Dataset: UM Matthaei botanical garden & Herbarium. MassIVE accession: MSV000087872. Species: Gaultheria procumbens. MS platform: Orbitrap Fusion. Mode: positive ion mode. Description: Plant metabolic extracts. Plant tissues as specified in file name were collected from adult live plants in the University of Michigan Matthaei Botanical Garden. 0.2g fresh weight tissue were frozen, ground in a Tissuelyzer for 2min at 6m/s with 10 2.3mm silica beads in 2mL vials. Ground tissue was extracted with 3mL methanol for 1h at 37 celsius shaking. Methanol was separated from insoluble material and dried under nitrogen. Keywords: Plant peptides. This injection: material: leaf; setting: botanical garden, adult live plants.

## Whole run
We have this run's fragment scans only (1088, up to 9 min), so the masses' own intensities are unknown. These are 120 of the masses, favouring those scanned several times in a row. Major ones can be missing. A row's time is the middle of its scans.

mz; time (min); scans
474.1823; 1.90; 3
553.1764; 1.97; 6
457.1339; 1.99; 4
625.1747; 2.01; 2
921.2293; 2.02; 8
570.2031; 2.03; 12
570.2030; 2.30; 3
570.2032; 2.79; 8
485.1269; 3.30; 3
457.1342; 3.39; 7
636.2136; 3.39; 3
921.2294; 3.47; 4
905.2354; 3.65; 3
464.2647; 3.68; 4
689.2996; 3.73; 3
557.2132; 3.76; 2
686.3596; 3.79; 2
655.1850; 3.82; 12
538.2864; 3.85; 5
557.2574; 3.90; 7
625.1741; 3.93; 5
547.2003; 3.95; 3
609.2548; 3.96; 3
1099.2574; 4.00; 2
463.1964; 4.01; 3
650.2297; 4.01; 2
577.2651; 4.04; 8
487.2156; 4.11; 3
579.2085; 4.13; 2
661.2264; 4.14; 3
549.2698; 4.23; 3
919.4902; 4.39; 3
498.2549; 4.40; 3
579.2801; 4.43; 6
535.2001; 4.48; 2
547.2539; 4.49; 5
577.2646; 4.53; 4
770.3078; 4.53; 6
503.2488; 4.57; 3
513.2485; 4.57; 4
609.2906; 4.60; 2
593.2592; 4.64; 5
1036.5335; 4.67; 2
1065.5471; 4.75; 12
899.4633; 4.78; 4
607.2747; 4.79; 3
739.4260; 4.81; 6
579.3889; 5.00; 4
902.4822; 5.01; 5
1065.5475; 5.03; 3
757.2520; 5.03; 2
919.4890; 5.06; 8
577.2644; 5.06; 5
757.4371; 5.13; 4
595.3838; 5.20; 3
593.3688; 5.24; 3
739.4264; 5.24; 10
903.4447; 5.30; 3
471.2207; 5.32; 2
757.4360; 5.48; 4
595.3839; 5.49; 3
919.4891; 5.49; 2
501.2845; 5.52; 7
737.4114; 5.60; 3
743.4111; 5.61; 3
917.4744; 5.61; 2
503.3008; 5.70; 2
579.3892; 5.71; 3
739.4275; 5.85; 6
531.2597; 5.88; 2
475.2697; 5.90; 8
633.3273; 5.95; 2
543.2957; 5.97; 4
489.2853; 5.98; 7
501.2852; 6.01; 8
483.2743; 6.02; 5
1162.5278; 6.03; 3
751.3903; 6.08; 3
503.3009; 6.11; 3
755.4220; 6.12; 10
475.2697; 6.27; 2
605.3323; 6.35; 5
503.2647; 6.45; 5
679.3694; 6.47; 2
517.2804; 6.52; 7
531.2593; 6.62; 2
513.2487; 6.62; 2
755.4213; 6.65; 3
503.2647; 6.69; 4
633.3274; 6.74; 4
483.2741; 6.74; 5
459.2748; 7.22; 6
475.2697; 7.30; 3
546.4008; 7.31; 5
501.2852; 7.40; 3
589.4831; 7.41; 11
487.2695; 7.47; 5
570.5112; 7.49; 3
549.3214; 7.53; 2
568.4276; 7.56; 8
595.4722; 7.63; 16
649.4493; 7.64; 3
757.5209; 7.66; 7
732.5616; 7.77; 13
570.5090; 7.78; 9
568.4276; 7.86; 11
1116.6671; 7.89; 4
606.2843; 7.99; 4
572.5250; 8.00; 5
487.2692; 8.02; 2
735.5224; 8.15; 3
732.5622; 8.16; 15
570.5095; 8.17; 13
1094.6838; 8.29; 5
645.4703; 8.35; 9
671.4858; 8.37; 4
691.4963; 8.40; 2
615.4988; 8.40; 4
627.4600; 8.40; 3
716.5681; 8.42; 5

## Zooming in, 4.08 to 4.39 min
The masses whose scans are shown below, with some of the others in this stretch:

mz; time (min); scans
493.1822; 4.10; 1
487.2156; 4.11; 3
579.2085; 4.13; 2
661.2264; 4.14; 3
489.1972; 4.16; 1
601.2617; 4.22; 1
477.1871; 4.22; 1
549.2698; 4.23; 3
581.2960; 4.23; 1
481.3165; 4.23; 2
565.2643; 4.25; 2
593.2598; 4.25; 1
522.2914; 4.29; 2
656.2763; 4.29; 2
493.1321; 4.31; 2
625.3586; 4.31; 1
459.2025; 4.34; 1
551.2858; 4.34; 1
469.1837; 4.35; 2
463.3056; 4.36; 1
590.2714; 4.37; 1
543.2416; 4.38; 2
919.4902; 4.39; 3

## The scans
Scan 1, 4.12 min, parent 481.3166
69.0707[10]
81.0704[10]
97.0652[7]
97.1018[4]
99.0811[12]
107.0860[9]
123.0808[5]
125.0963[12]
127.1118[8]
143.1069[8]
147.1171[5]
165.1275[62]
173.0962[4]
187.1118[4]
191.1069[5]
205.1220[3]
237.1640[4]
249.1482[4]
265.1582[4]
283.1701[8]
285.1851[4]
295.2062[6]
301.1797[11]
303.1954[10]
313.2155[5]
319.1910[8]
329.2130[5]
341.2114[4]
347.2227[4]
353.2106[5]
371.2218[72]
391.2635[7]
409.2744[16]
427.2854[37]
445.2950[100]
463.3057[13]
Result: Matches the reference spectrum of Ecdysterone. Formula C27H44O7, ion [M+H]+, structure CC(C)(O)CCC(O)C(C)(O)C1CCC2(O)C3=CC(=O)C4CC(O)C(O)CC4(C)C3CCC12C. Could also be CC(C)(O)CCC(O)C(C)(O)C1CCC2(O)C3=C(CCC12C)C1(C)CC(O)C(O)CC1C(=O)C3.
Peaks:
  463.3057 C27H43O6+
  445.2950 C27H41O5+
  427.2854 C27H39O4+
  409.2744 C27H37O3+
  391.2635 C27H35O2+
  347.2227 C21H31O4+
  319.1910 C19H27O4+
  303.1954 C19H27O3+
  249.1482 C15H21O3+
  187.1118 C13H15O+
  173.0962 C12H13O+
  165.1275 C11H17O+
  147.1171 C11H15+
  143.1069 C8H15O2+
  127.1118 C8H15O+
  125.0963 C8H13O+
  123.0808 C8H11O+
  107.0860 C8H11+
  99.0811 C6H11O+
  97.0652 C6H9O+
  81.0704 C6H9+
  69.0707 C5H9+

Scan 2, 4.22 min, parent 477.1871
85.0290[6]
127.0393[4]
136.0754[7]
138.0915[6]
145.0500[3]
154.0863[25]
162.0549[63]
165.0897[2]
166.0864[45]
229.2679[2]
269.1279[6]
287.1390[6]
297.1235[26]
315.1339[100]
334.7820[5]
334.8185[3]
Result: Tentative formulas, best first: C23H29N2O9+, score 0.27. Neutral losses: C6H10O5 to 315.1339, C6H12O6 to 297.1235. Fragments with one fitting formula: 138.0915 C8H12NO+, 85.0290 C4H5O2+.

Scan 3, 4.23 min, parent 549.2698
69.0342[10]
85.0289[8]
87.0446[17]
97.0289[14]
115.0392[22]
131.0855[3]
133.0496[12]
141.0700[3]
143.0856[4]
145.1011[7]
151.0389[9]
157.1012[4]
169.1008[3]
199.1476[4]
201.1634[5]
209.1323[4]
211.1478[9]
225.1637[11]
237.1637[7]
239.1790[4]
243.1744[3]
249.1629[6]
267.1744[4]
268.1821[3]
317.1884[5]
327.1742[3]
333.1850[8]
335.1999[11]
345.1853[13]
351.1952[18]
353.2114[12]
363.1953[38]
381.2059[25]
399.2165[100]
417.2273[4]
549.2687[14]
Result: Likely formula C29H40O10 ([M+H]+, ion C29H41O10+). (p = 0.85). Likely class: Steroids and steroid derivatives.
Peaks:
  549.2687 precursor
  417.2273 C24H33O6+
  399.2165 C24H31O5+
  381.2059 C24H29O4+
  353.2114 C23H29O3+
  351.1952 C23H27O3+
  335.1999 C23H27O2+
  249.1629 C19H21+
  239.1790 C18H23+
  237.1637 C18H21+
  225.1637 C17H21+
  211.1478 C16H19+
  209.1323 C16H17+
  201.1634 C15H21+
  199.1476 C15H19+
  151.0389 C8H7O3+
  145.1011 C11H13+
  133.0496 C5H9O4+
  115.0392 C5H7O3+
  97.0289 C5H5O2+
  87.0446 C4H7O2+
  85.0289 C4H5O2+
  69.0342 C4H5O+

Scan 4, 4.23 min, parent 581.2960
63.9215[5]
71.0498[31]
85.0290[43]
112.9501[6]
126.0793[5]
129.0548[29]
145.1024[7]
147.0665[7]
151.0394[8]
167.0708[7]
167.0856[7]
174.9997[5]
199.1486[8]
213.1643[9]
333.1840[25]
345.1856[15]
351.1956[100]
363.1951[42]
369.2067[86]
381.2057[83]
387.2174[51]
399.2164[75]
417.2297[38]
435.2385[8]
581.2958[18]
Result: Fragments with one fitting formula: 129.0548 C6H9O3+, 85.0290 C4H5O2+, 71.0498 C4H7O+.

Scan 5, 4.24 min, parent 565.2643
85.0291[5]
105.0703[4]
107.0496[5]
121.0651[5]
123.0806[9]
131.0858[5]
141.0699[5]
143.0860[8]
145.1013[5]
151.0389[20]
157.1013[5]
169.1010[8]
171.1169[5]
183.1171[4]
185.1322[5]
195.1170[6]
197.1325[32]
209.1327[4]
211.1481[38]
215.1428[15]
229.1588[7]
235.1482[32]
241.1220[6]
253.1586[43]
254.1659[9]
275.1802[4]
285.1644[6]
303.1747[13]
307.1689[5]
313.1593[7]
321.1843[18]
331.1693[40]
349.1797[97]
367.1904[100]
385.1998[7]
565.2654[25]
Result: [M+H]+ of C29H40O11; a weak lead is CC12CCC3C(CCC4(OC5OC(CO)C(O)C(O)C5O)C=CCCC34O)C1(O)CC(O)C2c1ccc(=O)oc1 or something close to it. (p = 0.50). Likely class: Steroids and steroid derivatives.
Peaks:
  565.2654 precursor
  385.1998 C23H29O5+
  367.1904 C23H27O4+
  321.1843 C22H25O2+
  307.1689 C21H23O2+
  303.1747 C22H23O+
  285.1644 C22H21+
  275.1802 C21H23+
  253.1586 C18H21O+
  241.1220 C16H17O2+
  235.1482 C18H19+
  229.1588 C16H21O+
  215.1428 C15H19O+
  211.1481 C16H19+
  209.1327 C16H17+
  197.1325 C15H17+
  195.1170 C15H15+
  185.1322 C14H17+
  183.1171 C14H15+
  171.1169 C13H15+
  169.1010 C13H13+
  157.1013 C12H13+
  151.0389 C8H7O3+
  145.1013 C11H13+
  143.0860 C11H11+
  141.0699 C11H9+
  131.0858 C10H11+
  123.0806 C8H11O+
  121.0651 C8H9O+
  107.0496 C7H7O+
  105.0703 C8H9+
  85.0291 C4H5O2+

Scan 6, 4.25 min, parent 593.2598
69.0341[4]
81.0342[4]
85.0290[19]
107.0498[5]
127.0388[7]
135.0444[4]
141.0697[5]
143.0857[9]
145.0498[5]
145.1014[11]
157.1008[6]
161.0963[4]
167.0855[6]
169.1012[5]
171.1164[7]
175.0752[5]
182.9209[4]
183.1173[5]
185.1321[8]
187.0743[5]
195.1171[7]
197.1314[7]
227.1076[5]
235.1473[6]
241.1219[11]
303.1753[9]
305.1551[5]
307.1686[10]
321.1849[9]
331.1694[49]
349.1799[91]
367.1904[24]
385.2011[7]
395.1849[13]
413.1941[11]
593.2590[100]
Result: Likely formula C30H40O12 ([M+H]+, ion C30H41O12+). (p = 0.97).
Chance of each structure for C30H40O12 [M+H]+:
  CC12CCC3C(CCC4(OC5OC(CO)C(O)C(O)C5O)C=CCCC34O)C1(O)CC(OC=O)C2c1ccc(=O)oc1 (0.10)
  something else (0.90)
Peaks:
  593.2590 precursor
  413.1941 C24H29O6+
  395.1849 C24H27O5+
  385.2011 C23H29O5+
  367.1904 C23H27O4+
  349.1799 C23H25O3+
  321.1849 C22H25O2+
  307.1686 C21H23O2+
  305.1551 C21H21O2+
  303.1753 C22H23O+
  241.1219 C16H17O2+
  235.1473 C18H19+
  227.1076 C15H15O2+
  195.1171 C15H15+
  185.1321 C14H17+
  183.1173 C14H15+
  175.0752 C11H11O2+
  171.1164 C13H15+
  169.1012 C13H13+
  167.0855 C13H11+
  161.0963 C11H13O+
  157.1008 C12H13+
  145.1014 C11H13+
  145.0498 C6H9O4+
  143.0857 C11H11+
  141.0697 C11H9+
  135.0444 C8H7O2+
  127.0388 C6H7O3+
  107.0498 C7H7O+
  85.0290 C4H5O2+
  81.0342 C5H5O+
  69.0341 C4H5O+

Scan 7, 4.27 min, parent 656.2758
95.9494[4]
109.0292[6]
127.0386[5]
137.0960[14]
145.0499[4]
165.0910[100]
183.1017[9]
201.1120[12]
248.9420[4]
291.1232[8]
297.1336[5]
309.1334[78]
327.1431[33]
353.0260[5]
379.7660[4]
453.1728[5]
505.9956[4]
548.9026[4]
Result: Likely formula C27H42O17 ([M+NH4]+, ion C27H46NO17+). (p = 0.96).
Peaks:
  327.1431 C16H23O7+
  309.1334 C16H21O6+
  297.1336 C15H21O6+
  291.1232 C16H19O5+
  201.1120 C10H17O4+
  183.1017 C10H15O3+
  165.0910 C10H13O2+
  145.0499 C6H9O4+
  137.0960 C9H13O+
  127.0386 C6H7O3+
  109.0292 C6H5O2+

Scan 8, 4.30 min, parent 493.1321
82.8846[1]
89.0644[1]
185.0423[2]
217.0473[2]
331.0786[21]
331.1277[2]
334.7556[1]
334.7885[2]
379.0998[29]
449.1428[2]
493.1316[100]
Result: Likely formula C21H26O12 ([M+Na]+, ion C21H26NaO12+). (p = 0.99).
Peaks:
  493.1316 precursor
  449.1428 C20H26NaO10+
  379.0998 C16H20NaO9+
  331.0786 C15H16NaO7+
  217.0473 C10H10NaO4+
  185.0423 C6H10NaO5+

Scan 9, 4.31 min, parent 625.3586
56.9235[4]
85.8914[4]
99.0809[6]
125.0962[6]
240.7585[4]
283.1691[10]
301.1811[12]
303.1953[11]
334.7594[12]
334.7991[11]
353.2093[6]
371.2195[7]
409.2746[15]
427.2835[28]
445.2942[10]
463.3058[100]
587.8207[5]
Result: Ion formula C33H53O11+; adduct and structure open. (p = 1.00). Likely class: Steroids and steroid derivatives.
Peaks:
  463.3058 C27H43O6+
  445.2942 C27H41O5+
  427.2835 C27H39O4+
  303.1953 C19H27O3+
  301.1811 C19H25O3+
  283.1691 C19H23O2+
  125.0962 C8H13O+
  99.0809 C6H11O+

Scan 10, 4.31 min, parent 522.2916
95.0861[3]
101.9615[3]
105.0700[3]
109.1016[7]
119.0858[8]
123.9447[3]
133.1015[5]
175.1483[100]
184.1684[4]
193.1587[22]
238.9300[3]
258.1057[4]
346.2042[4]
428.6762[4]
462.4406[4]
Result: Likely formula C24H40O11 ([M+NH4]+, ion C24H44NO11+). (p = 0.93).
Peaks:
  193.1587 C13H21O+
  175.1483 C13H19+
  133.1015 C10H13+
  119.0858 C9H11+
  109.1016 C8H13+

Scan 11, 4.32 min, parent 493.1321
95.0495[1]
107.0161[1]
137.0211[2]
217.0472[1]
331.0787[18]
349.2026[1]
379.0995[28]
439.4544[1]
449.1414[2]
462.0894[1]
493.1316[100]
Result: Likely formula C21H26O12 ([M+Na]+, ion C21H26NaO12+). (p = 0.99).
Peaks:
  493.1316 precursor
  449.1414 C20H26NaO10+
  379.0995 C16H20NaO9+
  331.0787 C15H16NaO7+
  217.0472 C10H10NaO4+
  137.0211 C5H6NaO3+
  95.0495 C6H7O+

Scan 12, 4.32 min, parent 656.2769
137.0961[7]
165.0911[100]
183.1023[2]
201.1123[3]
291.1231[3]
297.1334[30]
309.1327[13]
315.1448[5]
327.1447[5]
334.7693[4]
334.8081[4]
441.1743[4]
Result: Likely formula C27H42O17 ([M+NH4]+, ion C27H46NO17+). (p = 0.96).
Peaks:
  327.1447 C16H23O7+
  315.1448 C15H23O7+
  309.1327 C16H21O6+
  297.1334 C15H21O6+
  165.0911 C10H13O2+
  137.0961 C9H13O+

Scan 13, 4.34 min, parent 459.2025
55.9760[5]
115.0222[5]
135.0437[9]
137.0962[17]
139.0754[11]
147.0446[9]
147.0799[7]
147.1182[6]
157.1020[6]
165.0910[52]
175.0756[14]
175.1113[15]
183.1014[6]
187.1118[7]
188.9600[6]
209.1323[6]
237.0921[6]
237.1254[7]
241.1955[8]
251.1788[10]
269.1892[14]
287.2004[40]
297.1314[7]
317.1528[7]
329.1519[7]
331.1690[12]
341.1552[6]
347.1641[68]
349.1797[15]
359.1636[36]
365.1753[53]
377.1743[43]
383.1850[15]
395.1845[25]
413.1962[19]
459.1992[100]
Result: Ion formula probably C25H31O8+. (p = 0.84).
Peaks:
  459.1992 precursor
  413.1962 C24H29O6+
  395.1845 C24H27O5+
  383.1850 C23H27O5+
  377.1743 C24H25O4+
  365.1753 C23H25O4+
  359.1636 C24H23O3+
  349.1797 C23H25O3+
  347.1641 C23H23O3+
  341.1552 C24H21O2+
  331.1690 C23H23O2+
  317.1528 C22H21O2+
  287.2004 C19H27O2+
  269.1892 C19H25O+
  251.1788 C19H23+
  241.1955 C18H25+
  237.0921 C16H13O2+
  209.1323 C16H17+
  187.1118 C13H15O+
  183.1014 C10H15O3+
  175.1113 C12H15O+
  175.0756 C11H11O2+
  165.0910 C10H13O2+
  157.1020 C12H13+
  147.0799 C10H11O+
  147.0446 C9H7O2+
  139.0754 C8H11O2+
  137.0962 C9H13O+
  135.0437 C8H7O2+

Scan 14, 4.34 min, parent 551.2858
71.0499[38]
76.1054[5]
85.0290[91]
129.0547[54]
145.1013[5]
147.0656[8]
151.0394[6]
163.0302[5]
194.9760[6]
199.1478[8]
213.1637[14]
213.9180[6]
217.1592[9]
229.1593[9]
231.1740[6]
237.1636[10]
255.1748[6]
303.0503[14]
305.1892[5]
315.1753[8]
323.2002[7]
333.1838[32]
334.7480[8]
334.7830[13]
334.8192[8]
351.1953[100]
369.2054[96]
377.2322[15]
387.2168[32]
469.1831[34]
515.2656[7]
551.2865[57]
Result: Likely formula C29H42O10 ([M+H]+, ion C29H43O10+). (p = 0.92). Likely class: Steroids and steroid derivatives.
Chance of each structure for C29H42O10 [M+H]+:
  Aspecioside, CC1OC(OC2CCC3(C)C(C2)CC2OC24C3CC(O)C2(C)C(C3=CC(=O)OC3)CCC24O)C(O)C(O)C1O (0.11)
  Convallatoxin, CC1OC(OC2CCC3(C=O)C4CCC5(C)C(C6=CC(=O)OC6)CCC5(O)C4CCC3(O)C2)C(O)C(O)C1O (0.05)
  Adonitoxin, CC1OC(OC2CCC3(C=O)C(CCC4C3CCC3(C)C(C5=CC(=O)OC5)C(O)CC43O)C2)C(O)C(O)C1O (0.04)
  something else (0.80)
Peaks:
  551.2865 precursor
  515.2656 C29H39O8+
  387.2168 C23H31O5+
  377.2322 C22H33O5+
  369.2054 C23H29O4+
  323.2002 C22H27O2+
  303.0503 C15H11O7+
  255.1748 C18H23O+
  237.1636 C18H21+
  231.1740 C16H23O+
  229.1593 C16H21O+
  217.1592 C15H21O+
  213.1637 C16H21+
  199.1478 C15H19+
  151.0394 C8H7O3+
  147.0656 C6H11O4+
  145.1013 C11H13+
  129.0547 C6H9O3+
  85.0290 C4H5O2+
  71.0499 C4H7O+

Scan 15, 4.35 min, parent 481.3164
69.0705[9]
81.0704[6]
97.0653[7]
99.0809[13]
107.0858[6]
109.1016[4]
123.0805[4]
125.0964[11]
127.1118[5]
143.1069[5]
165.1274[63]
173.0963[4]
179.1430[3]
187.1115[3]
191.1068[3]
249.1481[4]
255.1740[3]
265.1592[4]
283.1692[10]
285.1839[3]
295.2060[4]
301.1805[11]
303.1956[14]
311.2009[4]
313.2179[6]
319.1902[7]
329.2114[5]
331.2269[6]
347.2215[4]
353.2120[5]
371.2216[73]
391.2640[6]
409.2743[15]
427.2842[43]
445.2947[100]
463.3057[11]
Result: [M+H]+, C27H44O7, CC(C)(O)CCC(O)C(C)(O)C1CCC2(O)C3=CC(=O)C4CC(O)C(O)CC4(C)C3CCC12C, Ecdysterone [level 2] Alternative with the same formula: CC(C)(O)CCC(O)C(C)(O)C1CCC2(O)C3=C(CCC12C)C1(C)CC(O)C(O)CC1C(=O)C3. Compound class: Lipids and lipid-like molecules > Steroids and steroid derivatives.
Peaks:
  463.3057 C27H43O6+
  445.2947 C27H41O5+
  427.2842 C27H39O4+
  409.2743 C27H37O3+
  391.2640 C27H35O2+
  347.2215 C21H31O4+
  331.2269 C21H31O3+
  319.1902 C19H27O4+
  303.1956 C19H27O3+
  249.1481 C15H21O3+
  187.1115 C13H15O+
  179.1430 C12H19O+
  173.0963 C12H13O+
  165.1274 C11H17O+
  143.1069 C8H15O2+
  127.1118 C8H15O+
  125.0964 C8H13O+
  123.0805 C8H11O+
  107.0858 C8H11+
  99.0809 C6H11O+
  97.0653 C6H9O+
  81.0704 C6H9+
  69.0705 C5H9+

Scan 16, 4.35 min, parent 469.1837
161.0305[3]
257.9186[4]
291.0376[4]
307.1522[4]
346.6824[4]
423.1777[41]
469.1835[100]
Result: Ion formula probably C24H30NaO8+. (p = 0.83).
Peaks:
  469.1835 precursor
  423.1777 C23H28NaO6+
  307.1522 C15H24NaO5+

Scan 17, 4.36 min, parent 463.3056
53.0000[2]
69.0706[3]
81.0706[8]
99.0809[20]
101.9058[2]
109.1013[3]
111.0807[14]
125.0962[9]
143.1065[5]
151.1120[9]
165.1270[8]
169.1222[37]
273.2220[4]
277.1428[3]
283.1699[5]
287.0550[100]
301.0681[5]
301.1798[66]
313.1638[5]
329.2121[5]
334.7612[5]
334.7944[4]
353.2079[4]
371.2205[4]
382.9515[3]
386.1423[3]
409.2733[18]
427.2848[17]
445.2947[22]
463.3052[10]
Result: Ion formula probably C27H43O6+. This ion alone may not settle the call. (p = 0.82).
Peaks:
  463.3052 precursor
  445.2947 C27H41O5+
  427.2848 C27H39O4+
  409.2733 C27H37O3+
  329.2121 C21H29O3+
  313.1638 C16H25O6+
  301.1798 C19H25O3+
  273.2220 C19H29O+
  169.1222 C10H17O2+
  165.1270 C11H17O+
  151.1120 C10H15O+
  143.1065 C8H15O2+
  125.0962 C8H13O+
  111.0807 C7H11O+
  99.0809 C6H11O+
  81.0706 C6H9+

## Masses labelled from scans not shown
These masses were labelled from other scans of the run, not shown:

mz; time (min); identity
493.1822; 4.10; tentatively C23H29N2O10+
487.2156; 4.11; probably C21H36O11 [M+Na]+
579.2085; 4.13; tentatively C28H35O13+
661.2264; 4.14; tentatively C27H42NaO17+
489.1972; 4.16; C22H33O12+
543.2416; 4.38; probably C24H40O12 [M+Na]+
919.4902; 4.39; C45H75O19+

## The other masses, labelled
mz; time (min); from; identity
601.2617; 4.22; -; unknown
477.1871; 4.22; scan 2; unknown
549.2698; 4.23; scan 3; probably C29H40O10 [M+H]+
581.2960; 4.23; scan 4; unknown
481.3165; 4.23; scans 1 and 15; putatively Ecdysterone or an isomer, C27H44O7 [M+H]+
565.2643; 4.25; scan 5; tentatively CC12CCC3C(CCC4(OC5OC(CO)C(O)C(O)C5O)C=CCCC34O)C1(O)CC(O)C2c1ccc(=O)oc1 or an isomer, C29H40O11 [M+H]+
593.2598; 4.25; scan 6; probably C30H40O12 [M+H]+
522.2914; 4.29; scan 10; probably C24H40O11 [M+NH4]+
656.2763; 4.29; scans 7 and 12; probably C27H42O17 [M+NH4]+
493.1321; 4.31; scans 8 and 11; probably C21H26O12 [M+Na]+
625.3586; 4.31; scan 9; C33H53O11+
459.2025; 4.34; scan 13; tentatively C25H31O8+
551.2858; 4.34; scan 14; probably C29H42O10 [M+H]+
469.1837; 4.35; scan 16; tentatively C24H30NaO8+
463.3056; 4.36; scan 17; tentatively C27H43O6+
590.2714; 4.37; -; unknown